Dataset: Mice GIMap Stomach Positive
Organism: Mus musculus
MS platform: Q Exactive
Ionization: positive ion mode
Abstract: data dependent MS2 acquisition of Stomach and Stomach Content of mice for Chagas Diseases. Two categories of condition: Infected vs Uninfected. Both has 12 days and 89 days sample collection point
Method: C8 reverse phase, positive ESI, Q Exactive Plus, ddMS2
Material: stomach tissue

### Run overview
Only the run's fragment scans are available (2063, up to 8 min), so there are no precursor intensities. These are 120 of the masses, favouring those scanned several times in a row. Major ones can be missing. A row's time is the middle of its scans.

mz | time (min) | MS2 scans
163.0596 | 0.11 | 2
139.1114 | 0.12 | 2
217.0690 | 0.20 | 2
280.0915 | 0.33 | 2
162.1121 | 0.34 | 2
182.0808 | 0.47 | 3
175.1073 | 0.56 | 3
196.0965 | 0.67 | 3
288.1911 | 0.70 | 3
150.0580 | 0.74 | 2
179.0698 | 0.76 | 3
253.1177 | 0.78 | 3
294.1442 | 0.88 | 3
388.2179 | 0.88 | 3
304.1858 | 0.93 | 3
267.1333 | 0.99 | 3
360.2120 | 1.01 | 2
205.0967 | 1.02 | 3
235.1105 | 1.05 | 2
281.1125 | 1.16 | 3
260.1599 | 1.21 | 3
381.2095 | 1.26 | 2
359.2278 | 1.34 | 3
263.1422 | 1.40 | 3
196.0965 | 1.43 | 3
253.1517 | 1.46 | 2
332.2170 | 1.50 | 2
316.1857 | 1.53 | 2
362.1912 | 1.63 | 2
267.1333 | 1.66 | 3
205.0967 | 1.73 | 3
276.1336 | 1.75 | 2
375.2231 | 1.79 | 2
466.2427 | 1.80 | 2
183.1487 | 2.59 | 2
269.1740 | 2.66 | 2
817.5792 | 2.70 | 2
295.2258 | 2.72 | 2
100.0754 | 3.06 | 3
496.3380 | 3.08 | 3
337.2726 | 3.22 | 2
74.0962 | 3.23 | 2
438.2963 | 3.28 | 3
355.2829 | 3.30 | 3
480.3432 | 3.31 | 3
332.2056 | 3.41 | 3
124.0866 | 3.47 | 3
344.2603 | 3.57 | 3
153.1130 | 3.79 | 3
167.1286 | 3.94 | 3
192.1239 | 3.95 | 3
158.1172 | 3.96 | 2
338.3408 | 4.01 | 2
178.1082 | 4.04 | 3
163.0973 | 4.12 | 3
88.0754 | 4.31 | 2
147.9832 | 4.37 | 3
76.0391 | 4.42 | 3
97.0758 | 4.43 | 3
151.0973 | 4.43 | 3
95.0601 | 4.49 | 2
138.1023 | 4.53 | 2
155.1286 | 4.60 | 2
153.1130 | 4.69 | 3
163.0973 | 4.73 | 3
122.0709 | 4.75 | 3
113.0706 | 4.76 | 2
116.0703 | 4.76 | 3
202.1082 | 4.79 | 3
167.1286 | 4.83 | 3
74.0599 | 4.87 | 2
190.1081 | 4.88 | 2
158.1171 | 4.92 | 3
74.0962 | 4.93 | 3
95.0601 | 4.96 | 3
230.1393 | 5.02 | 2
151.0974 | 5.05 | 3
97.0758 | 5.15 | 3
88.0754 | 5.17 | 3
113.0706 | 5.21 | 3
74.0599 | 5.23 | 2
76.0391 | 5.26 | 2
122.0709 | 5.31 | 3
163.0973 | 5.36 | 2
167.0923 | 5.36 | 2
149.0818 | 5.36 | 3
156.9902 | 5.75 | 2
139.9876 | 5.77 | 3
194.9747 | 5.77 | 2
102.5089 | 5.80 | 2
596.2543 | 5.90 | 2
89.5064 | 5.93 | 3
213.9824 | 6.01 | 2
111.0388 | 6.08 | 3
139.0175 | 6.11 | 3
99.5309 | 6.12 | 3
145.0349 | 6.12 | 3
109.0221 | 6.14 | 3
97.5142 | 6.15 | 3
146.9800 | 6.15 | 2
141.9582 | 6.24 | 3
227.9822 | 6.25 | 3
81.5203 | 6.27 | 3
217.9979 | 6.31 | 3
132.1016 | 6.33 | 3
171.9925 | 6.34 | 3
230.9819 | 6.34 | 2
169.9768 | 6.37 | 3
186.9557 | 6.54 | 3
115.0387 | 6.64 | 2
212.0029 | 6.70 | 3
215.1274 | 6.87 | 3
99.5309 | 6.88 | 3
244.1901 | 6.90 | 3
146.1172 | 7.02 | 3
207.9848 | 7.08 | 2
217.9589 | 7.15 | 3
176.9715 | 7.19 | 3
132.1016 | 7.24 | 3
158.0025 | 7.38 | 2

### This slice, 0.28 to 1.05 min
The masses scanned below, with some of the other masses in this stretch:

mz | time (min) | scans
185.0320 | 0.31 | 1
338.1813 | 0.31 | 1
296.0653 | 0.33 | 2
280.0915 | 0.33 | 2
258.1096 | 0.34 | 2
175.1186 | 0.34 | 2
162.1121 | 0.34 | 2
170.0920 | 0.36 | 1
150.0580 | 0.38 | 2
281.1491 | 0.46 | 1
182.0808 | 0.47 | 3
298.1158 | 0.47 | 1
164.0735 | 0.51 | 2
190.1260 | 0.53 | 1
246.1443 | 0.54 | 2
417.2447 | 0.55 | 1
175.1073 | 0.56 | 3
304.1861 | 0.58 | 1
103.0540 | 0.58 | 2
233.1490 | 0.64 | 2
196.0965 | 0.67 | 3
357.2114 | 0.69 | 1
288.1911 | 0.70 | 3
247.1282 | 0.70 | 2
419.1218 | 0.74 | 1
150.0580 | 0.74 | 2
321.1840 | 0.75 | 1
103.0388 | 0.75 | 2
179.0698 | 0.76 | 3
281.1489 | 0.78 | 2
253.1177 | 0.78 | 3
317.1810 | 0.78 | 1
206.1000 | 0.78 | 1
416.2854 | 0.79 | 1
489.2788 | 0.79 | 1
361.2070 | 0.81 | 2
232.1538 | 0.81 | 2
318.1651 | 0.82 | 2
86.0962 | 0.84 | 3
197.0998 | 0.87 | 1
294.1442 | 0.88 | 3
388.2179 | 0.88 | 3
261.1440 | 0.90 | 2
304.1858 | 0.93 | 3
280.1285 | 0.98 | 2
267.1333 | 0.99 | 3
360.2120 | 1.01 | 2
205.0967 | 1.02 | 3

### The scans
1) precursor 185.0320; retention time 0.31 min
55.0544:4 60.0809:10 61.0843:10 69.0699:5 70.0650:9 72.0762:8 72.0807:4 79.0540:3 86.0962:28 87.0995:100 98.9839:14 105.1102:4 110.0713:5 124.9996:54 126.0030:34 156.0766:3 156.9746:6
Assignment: Tentative composition C5H10KN2O3+. This scan alone may not settle the call.

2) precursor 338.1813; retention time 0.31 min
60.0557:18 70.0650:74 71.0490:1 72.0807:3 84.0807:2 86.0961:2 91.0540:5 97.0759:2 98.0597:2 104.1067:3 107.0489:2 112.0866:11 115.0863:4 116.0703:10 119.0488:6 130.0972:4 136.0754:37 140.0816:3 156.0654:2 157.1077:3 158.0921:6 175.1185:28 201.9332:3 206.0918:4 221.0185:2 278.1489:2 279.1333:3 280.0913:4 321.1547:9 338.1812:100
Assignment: Tentatively Arginyltyrosine, N=C(N)NCCCC(N)C(=O)NC(Cc1ccc(O)cc1)C(=O)O or a related isomer (C15H23N5O4, [M+H]+). Likely class: Carboxylic acids and derivatives.
Fragment ions: 70.0650 C4H8N+; 72.0807 C4H10N+; 91.0540 C7H7+; 104.1067 C5H14NO+; 112.0866 C5H10N3+; 115.0863 C5H11N2O+; 116.0703 C5H10NO2+; 119.0488 C8H7O+; 130.0972 C5H12N3O+; 136.0754 C8H10NO+; 158.0921 C6H12N3O2+; 175.1185 C6H15N4O2+; 206.0918 C10H12N3O2+; 321.1547 C15H21N4O4+ loss of NH3; 338.1812 C15H24N5O4+ precursor
Possible structures for C15H23N5O4 [M+H]+ (probability): Arginyltyrosine, N=C(N)NCCCC(N)C(=O)NC(Cc1ccc(O)cc1)C(=O)O (0.25); Kyotorphin, N=C(N)NCCCC(NC(=O)C(N)Cc1ccc(O)cc1)C(=O)O (0.10); none of these (0.65)

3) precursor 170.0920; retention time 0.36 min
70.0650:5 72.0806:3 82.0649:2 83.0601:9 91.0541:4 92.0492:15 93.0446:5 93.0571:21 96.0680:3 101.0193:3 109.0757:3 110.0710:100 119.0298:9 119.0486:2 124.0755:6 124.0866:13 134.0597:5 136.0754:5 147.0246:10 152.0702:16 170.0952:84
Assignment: Losses from the precursor: CH2O2 to 124.0866, C2H4O2 to 110.0710. Candidate ion formulas, none certain: C7H12N3O2+, score 0.84. The first would be C7H11N3O2 as [M+H]+. If C7H12N3O2+: peaks explained: 124.0866 C6H10N3+, 110.0710 C5H8N3+, 93.0446 C5H5N2+, 92.0492 C6H6N+, 83.0601 C4H7N2+, 70.0650 C4H8N+. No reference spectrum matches.

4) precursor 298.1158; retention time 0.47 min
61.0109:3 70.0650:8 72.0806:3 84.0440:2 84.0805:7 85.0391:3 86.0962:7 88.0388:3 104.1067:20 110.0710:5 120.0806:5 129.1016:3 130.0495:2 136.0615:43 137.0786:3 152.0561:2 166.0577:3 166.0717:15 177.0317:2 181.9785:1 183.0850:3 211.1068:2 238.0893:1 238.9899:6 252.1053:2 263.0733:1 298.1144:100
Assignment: Fragments with one fitting formula: 166.0717 C6H8N5O+, 136.0615 C5H6N5+, 129.1016 C6H13N2O+, 120.0806 C8H10N+, 110.0710 C5H8N3+, 104.1067 C5H14NO+, 88.0388 C3H6NO2+, 86.0962 C5H12N+, 85.0391 C3H5N2O+, 84.0805 C5H10N+, 72.0806 C4H10N+, 70.0650 C4H8N+. No formula scored well. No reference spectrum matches.

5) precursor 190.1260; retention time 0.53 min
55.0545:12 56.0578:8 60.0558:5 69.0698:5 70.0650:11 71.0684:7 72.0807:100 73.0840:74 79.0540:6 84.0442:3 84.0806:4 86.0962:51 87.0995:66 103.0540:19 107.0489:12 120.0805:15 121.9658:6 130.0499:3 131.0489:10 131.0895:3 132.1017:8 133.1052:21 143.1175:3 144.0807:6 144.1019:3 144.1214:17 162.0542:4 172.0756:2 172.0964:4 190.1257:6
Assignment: Likely formula C9H19NOS ([M+H]+, ion C9H20NOS+).

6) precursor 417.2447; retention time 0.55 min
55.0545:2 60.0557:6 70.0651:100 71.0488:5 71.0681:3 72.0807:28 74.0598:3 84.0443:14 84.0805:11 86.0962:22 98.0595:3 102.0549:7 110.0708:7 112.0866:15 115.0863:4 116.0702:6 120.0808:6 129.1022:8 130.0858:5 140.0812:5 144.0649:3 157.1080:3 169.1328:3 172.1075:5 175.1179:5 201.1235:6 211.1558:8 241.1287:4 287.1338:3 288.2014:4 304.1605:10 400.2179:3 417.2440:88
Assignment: Tentatively Arg-Glu-Ile, CCC(C)C(NC(=O)C(CCC(=O)O)NC(=O)C(N)CCCN=C(N)N)C(=O)O or a related isomer (C17H32N6O6, [M+H]+). Likely class: Polypeptides.
Fragment ions: 70.0651 C4H8N+; 71.0488 C4H7O+; 72.0807 C4H10N+; 84.0443 C4H6NO+; 84.0805 C5H10N+; 86.0962 C5H12N+; 102.0549 C4H8NO2+; 110.0708 C5H8N3+; 112.0866 C5H10N3+; 115.0863 C5H11N2O+; 116.0702 C5H10NO2+; 120.0808 C8H10N+; 129.1022 C6H13N2O+; 130.0858 C6H12NO2+; 140.0812 C6H10N3O+; 172.1075 C7H14N3O2+; 175.1179 C6H15N4O2+; 201.1235 C9H17N2O3+; 241.1287 C10H17N4O3+; 288.2014 C12H26N5O3+; 304.1605 C11H22N5O5+; 417.2440 C17H33N6O6+ precursor
Possible structures for C17H32N6O6 [M+H]+ (probability): Arg-Glu-Ile, CCC(C)C(NC(=O)C(CCC(=O)O)NC(=O)C(N)CCCN=C(N)N)C(=O)O (0.17); Arg-Glu-Leu, CC(C)CC(NC(=O)C(CCC(=O)O)NC(=O)C(N)CCCN=C(N)N)C(=O)O (0.11); none of these (0.72)

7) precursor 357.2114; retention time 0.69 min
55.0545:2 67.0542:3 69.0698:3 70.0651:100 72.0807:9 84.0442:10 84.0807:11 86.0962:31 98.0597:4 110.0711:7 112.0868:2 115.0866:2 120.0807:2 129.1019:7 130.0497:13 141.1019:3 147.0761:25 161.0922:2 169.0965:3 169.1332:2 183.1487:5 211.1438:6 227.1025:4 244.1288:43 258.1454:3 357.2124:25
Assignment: Likely formula C16H28N4O5 ([M+H]+, ion C16H29N4O5+).
Fragment ions: 70.0651 C4H8N+; 72.0807 C4H10N+; 84.0442 C4H6NO+; 84.0807 C5H10N+; 86.0962 C5H12N+; 110.0711 C5H8N3+; 129.1019 C6H13N2O+; 130.0497 C5H8NO3+; 147.0761 C5H11N2O3+; 183.1487 C10H19N2O+; 211.1438 C11H19N2O2+; 244.1288 C10H18N3O4+; 357.2124 C16H29N4O5+ precursor
Possible structures for C16H28N4O5 [M+H]+ (probability): Leu-Pro-Gln, CC(C)CC(N)C(=O)N1CCCC1C(=O)NC(CCC(N)=O)C(=O)O (0.15); Ile-Pro-Gln, CCC(C)C(N)C(=O)N1CCCC1C(=O)NC(CCC(N)=O)C(=O)O (0.12); none of these (0.73)

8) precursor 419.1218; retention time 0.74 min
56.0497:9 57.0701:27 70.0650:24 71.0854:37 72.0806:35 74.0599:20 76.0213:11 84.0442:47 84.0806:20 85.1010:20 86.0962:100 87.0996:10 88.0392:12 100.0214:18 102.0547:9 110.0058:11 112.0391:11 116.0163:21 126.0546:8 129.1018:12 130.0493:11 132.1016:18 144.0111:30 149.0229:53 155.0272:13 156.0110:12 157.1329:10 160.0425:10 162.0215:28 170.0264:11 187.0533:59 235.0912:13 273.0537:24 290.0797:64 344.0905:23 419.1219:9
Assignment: Likely formula C15H22N4O8S ([M+H]+, ion C15H23N4O8S+). Likely class: Carboxylic acids and derivatives.
Fragment ions: 56.0497 C3H6N+; 57.0701 C4H9+; 70.0650 C4H8N+; 71.0854 C5H11+; 72.0806 C4H10N+; 74.0599 C3H8NO+; 76.0213 C2H6NS+; 84.0442 C4H6NO+; 84.0806 C5H10N+; 85.1010 C6H13+; 86.0962 C5H12N+; 88.0392 C3H6NO2+; 100.0214 C4H6NS+; 102.0547 C4H8NO2+; 110.0058 C5H4NS+; 112.0391 C5H6NO2+; 116.0163 C4H6NOS+; 126.0546 C6H8NO2+; 129.1018 C6H13N2O+; 130.0493 C5H8NO3+; 132.1016 C6H14NO2+; 144.0111 C5H6NO2S+; 149.0229 C8H5O3+; 155.0272 C6H7N2OS+; 156.0110 C6H6NO2S+; 157.1329 C8H17N2O+; 160.0425 C6H10NO2S+; 162.0215 C5H8NO3S+; 170.0264 C7H8NO2S+; 235.0912 C8H15N2O6+; 273.0537 C10H13N2O5S+; 290.0797 C10H16N3O5S+; 344.0905 C13H18N3O6S+ loss of C2H5NO2; 419.1219 C15H23N4O8S+ precursor

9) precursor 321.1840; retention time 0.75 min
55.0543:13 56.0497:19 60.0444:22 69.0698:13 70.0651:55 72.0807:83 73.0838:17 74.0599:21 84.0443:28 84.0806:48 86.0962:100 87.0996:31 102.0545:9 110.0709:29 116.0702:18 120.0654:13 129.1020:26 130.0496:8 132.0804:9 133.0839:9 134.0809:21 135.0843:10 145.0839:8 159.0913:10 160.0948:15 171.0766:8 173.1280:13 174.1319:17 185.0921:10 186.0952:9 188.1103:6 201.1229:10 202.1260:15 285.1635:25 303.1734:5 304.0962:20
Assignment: Losses from the precursor: 2 H2O to 285.1635. Candidate ion formulas, none certain: C14H29N2O4S+, score 0.60. The first would be C14H28N2O4S as [M+H]+. If C14H29N2O4S+: peaks explained: 303.1734 C14H27N2O3S+, 285.1635 C14H25N2O2S+, 202.1260 C10H20NOS+, 201.1229 C9H17N2O3+, 188.1103 C9H18NOS+, 186.0952 C9H16NOS+, 185.0921 C8H13N2O3+, 173.1280 C8H17N2O2+, 171.0766 C7H11N2O3+, 159.0913 C10H11N2+, 134.0809 C5H12NO3+, 132.0804 C9H10N+, 130.0496 C5H8NO3+, 129.1020 C6H13N2O+, 120.0654 C4H10NO3+, 116.0702 C5H10NO2+, 102.0545 C4H8NO2+, 86.0962 C5H12N+, 84.0806 C5H10N+, 84.0443 C4H6NO+, 74.0599 C3H8NO+, 72.0807 C4H10N+, 70.0651 C4H8N+, 69.0698 C5H9+, 60.0444 C2H6NO+, 56.0497 C3H6N+, 55.0543 C4H7+. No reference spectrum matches.

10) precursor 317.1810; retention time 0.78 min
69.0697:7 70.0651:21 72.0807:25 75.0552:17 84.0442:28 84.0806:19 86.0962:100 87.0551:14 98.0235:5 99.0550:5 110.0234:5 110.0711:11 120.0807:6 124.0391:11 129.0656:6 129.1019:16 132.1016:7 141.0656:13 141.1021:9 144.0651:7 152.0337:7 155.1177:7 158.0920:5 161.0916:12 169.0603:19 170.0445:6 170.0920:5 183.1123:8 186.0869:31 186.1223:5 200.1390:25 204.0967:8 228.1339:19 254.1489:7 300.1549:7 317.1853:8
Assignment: Likely formula C13H24N4O5 ([M+H]+, ion C13H25N4O5+). This scan alone may not settle the call.
Fragment ions: 69.0697 C5H9+; 70.0651 C4H8N+; 72.0807 C4H10N+; 75.0552 C2H7N2O+; 84.0442 C4H6NO+; 84.0806 C5H10N+; 86.0962 C5H12N+; 87.0551 C3H7N2O+; 98.0235 C4H4NO2+; 99.0550 C4H7N2O+; 110.0234 C5H4NO2+; 110.0711 C5H8N3+; 120.0807 C8H10N+; 124.0391 C6H6NO2+; 129.0656 C5H9N2O2+; 129.1019 C6H13N2O+; 132.1016 C6H14NO2+; 141.0656 C6H9N2O2+; 141.1021 C7H13N2O+; 144.0651 C6H10NO3+; 152.0337 C7H6NO3+; 155.1177 C8H15N2O+; 158.0920 C6H12N3O2+; 161.0916 C6H13N2O3+; 169.0603 C7H9N2O3+; 170.0445 C7H8NO4+; 170.0920 C7H12N3O2+; 183.1123 C9H15N2O2+; 186.0869 C7H12N3O3+; 186.1223 C8H16N3O2+; 200.1390 C9H18N3O2+; 204.0967 C7H14N3O4+; 228.1339 C10H18N3O3+ loss of C3H7NO2; 254.1489 C12H20N3O3+ loss of CH5NO2; 300.1549 C13H22N3O5+ loss of NH3
Possible structures for C13H24N4O5 [M+H]+ (probability): Gly-Leu-Gln, CC(C)CC(NC(=O)CN)C(=O)NC(CCC(N)=O)C(=O)O (0.14); Gly-Ile-Gln, CCC(C)C(NC(=O)CN)C(=O)NC(CCC(N)=O)C(=O)O (0.10); none of these (0.76)

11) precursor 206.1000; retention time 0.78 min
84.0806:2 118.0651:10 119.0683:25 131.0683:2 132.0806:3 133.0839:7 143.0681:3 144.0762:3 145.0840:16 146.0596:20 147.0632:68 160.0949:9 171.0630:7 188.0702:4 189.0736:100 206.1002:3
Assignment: Ion formula C11H13N2O2+; adduct and structure open. The selected precursor is its M+1 isotope peak.

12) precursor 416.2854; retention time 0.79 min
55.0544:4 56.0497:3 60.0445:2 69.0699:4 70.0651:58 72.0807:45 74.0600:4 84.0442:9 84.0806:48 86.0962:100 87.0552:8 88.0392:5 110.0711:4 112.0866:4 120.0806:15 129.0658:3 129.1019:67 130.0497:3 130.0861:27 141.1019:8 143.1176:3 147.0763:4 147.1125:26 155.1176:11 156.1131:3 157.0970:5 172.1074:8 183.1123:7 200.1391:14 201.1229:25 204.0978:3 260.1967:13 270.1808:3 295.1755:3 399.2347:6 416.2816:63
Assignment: Candidate ion formulas, none certain: C19H38N5O5+, score 0.51. The first would be C19H37N5O5 as [M+H]+. If C19H38N5O5+: fragments: 260.1967 C12H26N3O3+, 201.1229 C9H17N2O3+, 200.1391 C9H18N3O2+, 183.1123 C9H15N2O2+, 172.1074 C7H14N3O2+, 157.0970 C7H13N2O2+, 155.1176 C8H15N2O+, 147.1125 C6H15N2O2+, 141.1019 C7H13N2O+, 130.0861 C6H12NO2+, 129.1019 C6H13N2O+, 120.0806 C8H10N+, 88.0392 C3H6NO2+, 87.0552 C3H7N2O+, 86.0962 C5H12N+, 84.0806 C5H10N+, 84.0442 C4H6NO+, 74.0600 C3H8NO+, 72.0807 C4H10N+, 70.0651 C4H8N+, 69.0699 C5H9+, 55.0544 C4H7+. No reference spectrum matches. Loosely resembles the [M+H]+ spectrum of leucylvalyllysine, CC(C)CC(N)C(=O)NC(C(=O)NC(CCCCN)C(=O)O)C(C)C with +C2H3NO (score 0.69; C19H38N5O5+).

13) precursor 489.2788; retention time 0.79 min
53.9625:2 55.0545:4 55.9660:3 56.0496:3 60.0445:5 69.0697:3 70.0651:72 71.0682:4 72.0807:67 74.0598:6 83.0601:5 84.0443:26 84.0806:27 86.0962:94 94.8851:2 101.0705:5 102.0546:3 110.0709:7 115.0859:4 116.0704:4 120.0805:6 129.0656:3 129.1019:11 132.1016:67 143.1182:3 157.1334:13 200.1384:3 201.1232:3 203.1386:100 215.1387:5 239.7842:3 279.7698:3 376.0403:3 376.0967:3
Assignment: Candidate ion formulas, none certain: C23H41N2O9+, score 0.59. If C23H41N2O9+: assigned ions: 215.1387 C10H19N2O3+, 203.1386 C9H19N2O3+, 157.1334 C8H17N2O+, 132.1016 C6H14NO2+, 129.1019 C6H13N2O+, 120.0805 C8H10N+, 115.0859 C5H11N2O+, 101.0705 C4H9N2O+, 86.0962 C5H12N+, 84.0806 C5H10N+, 84.0443 C4H6NO+, 83.0601 C4H7N2+, 74.0598 C3H8NO+, 72.0807 C4H10N+, 70.0651 C4H8N+, 60.0445 C2H6NO+, 55.0545 C4H7+. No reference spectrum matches.

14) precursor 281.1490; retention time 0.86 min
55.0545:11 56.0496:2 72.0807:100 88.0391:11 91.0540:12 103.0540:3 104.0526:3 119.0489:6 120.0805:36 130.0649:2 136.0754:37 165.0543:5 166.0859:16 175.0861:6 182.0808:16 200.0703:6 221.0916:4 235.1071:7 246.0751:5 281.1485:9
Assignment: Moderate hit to Val-Tyr, CC(C)C(N)C(=O)NC(Cc1ccc(O)cc1)C(=O)O; C14H20N2O4 as [M+H]+. The formula is firmer than the structure. Class: Organic acids and derivatives / Carboxylic acids and derivatives.
Fragment ions: 55.0545 C4H7+; 72.0807 C4H10N+; 91.0540 C7H7+; 119.0489 C8H7O+; 136.0754 C8H10NO+; 165.0543 C9H9O3+; 182.0808 C9H12NO3+ loss of C5H9NO; 281.1485 C14H21N2O4+ precursor

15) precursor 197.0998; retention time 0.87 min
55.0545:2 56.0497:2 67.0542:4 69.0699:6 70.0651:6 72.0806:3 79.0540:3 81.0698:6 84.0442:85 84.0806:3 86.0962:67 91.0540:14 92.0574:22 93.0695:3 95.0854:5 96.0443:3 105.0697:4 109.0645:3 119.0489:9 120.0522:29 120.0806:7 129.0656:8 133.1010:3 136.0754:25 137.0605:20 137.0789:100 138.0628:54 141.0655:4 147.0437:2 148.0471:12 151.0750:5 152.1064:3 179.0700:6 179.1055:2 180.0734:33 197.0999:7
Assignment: Ion formula C10H14NO3+; adduct and structure open. The selected precursor is its M+1 isotope peak.

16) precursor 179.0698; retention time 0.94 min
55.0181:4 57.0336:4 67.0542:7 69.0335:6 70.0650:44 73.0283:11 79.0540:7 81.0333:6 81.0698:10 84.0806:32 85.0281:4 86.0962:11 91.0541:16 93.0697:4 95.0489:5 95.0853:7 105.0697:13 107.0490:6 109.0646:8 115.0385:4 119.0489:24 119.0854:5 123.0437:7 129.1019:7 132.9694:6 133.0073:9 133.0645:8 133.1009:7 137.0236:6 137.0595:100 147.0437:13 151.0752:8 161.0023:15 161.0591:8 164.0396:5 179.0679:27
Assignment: Losses from the precursor: CH4O to 147.0437, C2H2O to 137.0595, C2H4O2 to 119.0489, C2H2O3 to 105.0697. Fragments with one fitting formula: 151.0752 C9H11O2+, 123.0437 C7H7O2+, 109.0646 C7H9O+, 107.0490 C7H7O+, 105.0697 C8H9+, 91.0541 C7H7+, 81.0698 C6H9+, 81.0333 C5H5O+, 79.0540 C6H7+, 73.0283 C3H5O2+, 70.0650 C4H8N+, 69.0335 C4H5O+, 67.0542 C5H7+. No formula scored well. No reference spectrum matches.

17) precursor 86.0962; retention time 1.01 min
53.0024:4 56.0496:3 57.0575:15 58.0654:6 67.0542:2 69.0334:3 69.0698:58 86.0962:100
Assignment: Ion formula C5H12N+; adduct and structure open. Possibly formed in the source.
Fragment ions: 56.0496 C3H6N+ loss of C2H6; 58.0654 C3H8N+ loss of C2H4; 69.0698 C5H9+ loss of NH3; 86.0962 C5H12N+ precursor

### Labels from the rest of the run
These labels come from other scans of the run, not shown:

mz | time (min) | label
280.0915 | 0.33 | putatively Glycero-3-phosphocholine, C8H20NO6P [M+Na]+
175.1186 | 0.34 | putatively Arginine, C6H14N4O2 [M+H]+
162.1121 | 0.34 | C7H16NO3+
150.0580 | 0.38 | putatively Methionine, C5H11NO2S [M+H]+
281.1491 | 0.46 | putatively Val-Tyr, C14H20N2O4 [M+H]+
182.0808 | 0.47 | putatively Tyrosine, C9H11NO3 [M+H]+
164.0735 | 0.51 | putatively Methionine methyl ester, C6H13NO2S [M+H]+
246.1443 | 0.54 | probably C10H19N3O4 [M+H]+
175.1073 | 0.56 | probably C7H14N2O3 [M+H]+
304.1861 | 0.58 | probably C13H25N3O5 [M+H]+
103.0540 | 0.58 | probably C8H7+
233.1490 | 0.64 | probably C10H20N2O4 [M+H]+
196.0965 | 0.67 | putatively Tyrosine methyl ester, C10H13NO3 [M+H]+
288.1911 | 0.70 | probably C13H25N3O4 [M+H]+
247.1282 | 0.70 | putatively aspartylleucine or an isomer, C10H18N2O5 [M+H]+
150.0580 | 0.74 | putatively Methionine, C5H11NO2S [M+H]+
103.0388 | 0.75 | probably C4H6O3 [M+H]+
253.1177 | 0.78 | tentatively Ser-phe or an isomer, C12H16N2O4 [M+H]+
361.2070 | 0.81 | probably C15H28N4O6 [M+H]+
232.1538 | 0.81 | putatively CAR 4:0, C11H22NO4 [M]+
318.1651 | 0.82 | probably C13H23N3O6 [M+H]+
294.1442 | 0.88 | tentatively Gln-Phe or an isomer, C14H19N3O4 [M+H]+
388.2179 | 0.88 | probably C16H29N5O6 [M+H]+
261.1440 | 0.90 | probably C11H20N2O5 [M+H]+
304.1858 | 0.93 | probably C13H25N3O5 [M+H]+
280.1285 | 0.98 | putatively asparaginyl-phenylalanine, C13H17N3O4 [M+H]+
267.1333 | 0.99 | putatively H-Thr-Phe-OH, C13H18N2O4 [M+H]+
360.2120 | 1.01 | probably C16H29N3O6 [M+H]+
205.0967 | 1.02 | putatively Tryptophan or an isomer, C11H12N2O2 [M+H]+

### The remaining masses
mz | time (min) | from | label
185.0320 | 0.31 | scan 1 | tentatively C5H10KN2O3+
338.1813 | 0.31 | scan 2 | tentatively Arginyltyrosine or an isomer, C15H23N5O4 [M+H]+
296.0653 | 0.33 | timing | probably [M+K]+ of the molecule that gives 280.0915 (putatively Glycero-3-phosphocholine)
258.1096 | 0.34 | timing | probably [M+H]+ of the molecule that gives 280.0915 (putatively Glycero-3-phosphocholine)
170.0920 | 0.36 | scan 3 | unknown
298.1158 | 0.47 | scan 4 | unknown
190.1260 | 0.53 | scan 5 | probably C9H19NOS [M+H]+
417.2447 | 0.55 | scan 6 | tentatively Arg-Glu-Ile or an isomer, C17H32N6O6 [M+H]+
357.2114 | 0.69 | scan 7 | probably C16H28N4O5 [M+H]+
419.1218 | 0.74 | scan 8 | probably C15H22N4O8S [M+H]+
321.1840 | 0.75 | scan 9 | unknown
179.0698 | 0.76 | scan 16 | unknown
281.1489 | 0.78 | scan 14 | tentatively Val-Tyr or an isomer, C14H20N2O4 [M+H]+
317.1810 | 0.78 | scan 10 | probably C13H24N4O5 [M+H]+
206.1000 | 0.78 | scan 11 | perhaps an isotope peak of C11H13N2O2+
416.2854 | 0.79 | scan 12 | unknown
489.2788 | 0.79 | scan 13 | unknown
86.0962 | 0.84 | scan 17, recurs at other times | C5H12N+ (perhaps background, or a peak's tail)
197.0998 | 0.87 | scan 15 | perhaps an isotope peak of C10H14NO3+

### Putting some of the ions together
- At 0.33 min, 3 masses probably come from one molecule, putatively Glycero-3-phosphocholine (C8H20NO6P): 280.0915 [M+Na]+, 258.1096 [M+H]+ and 296.0653 [M+K]+.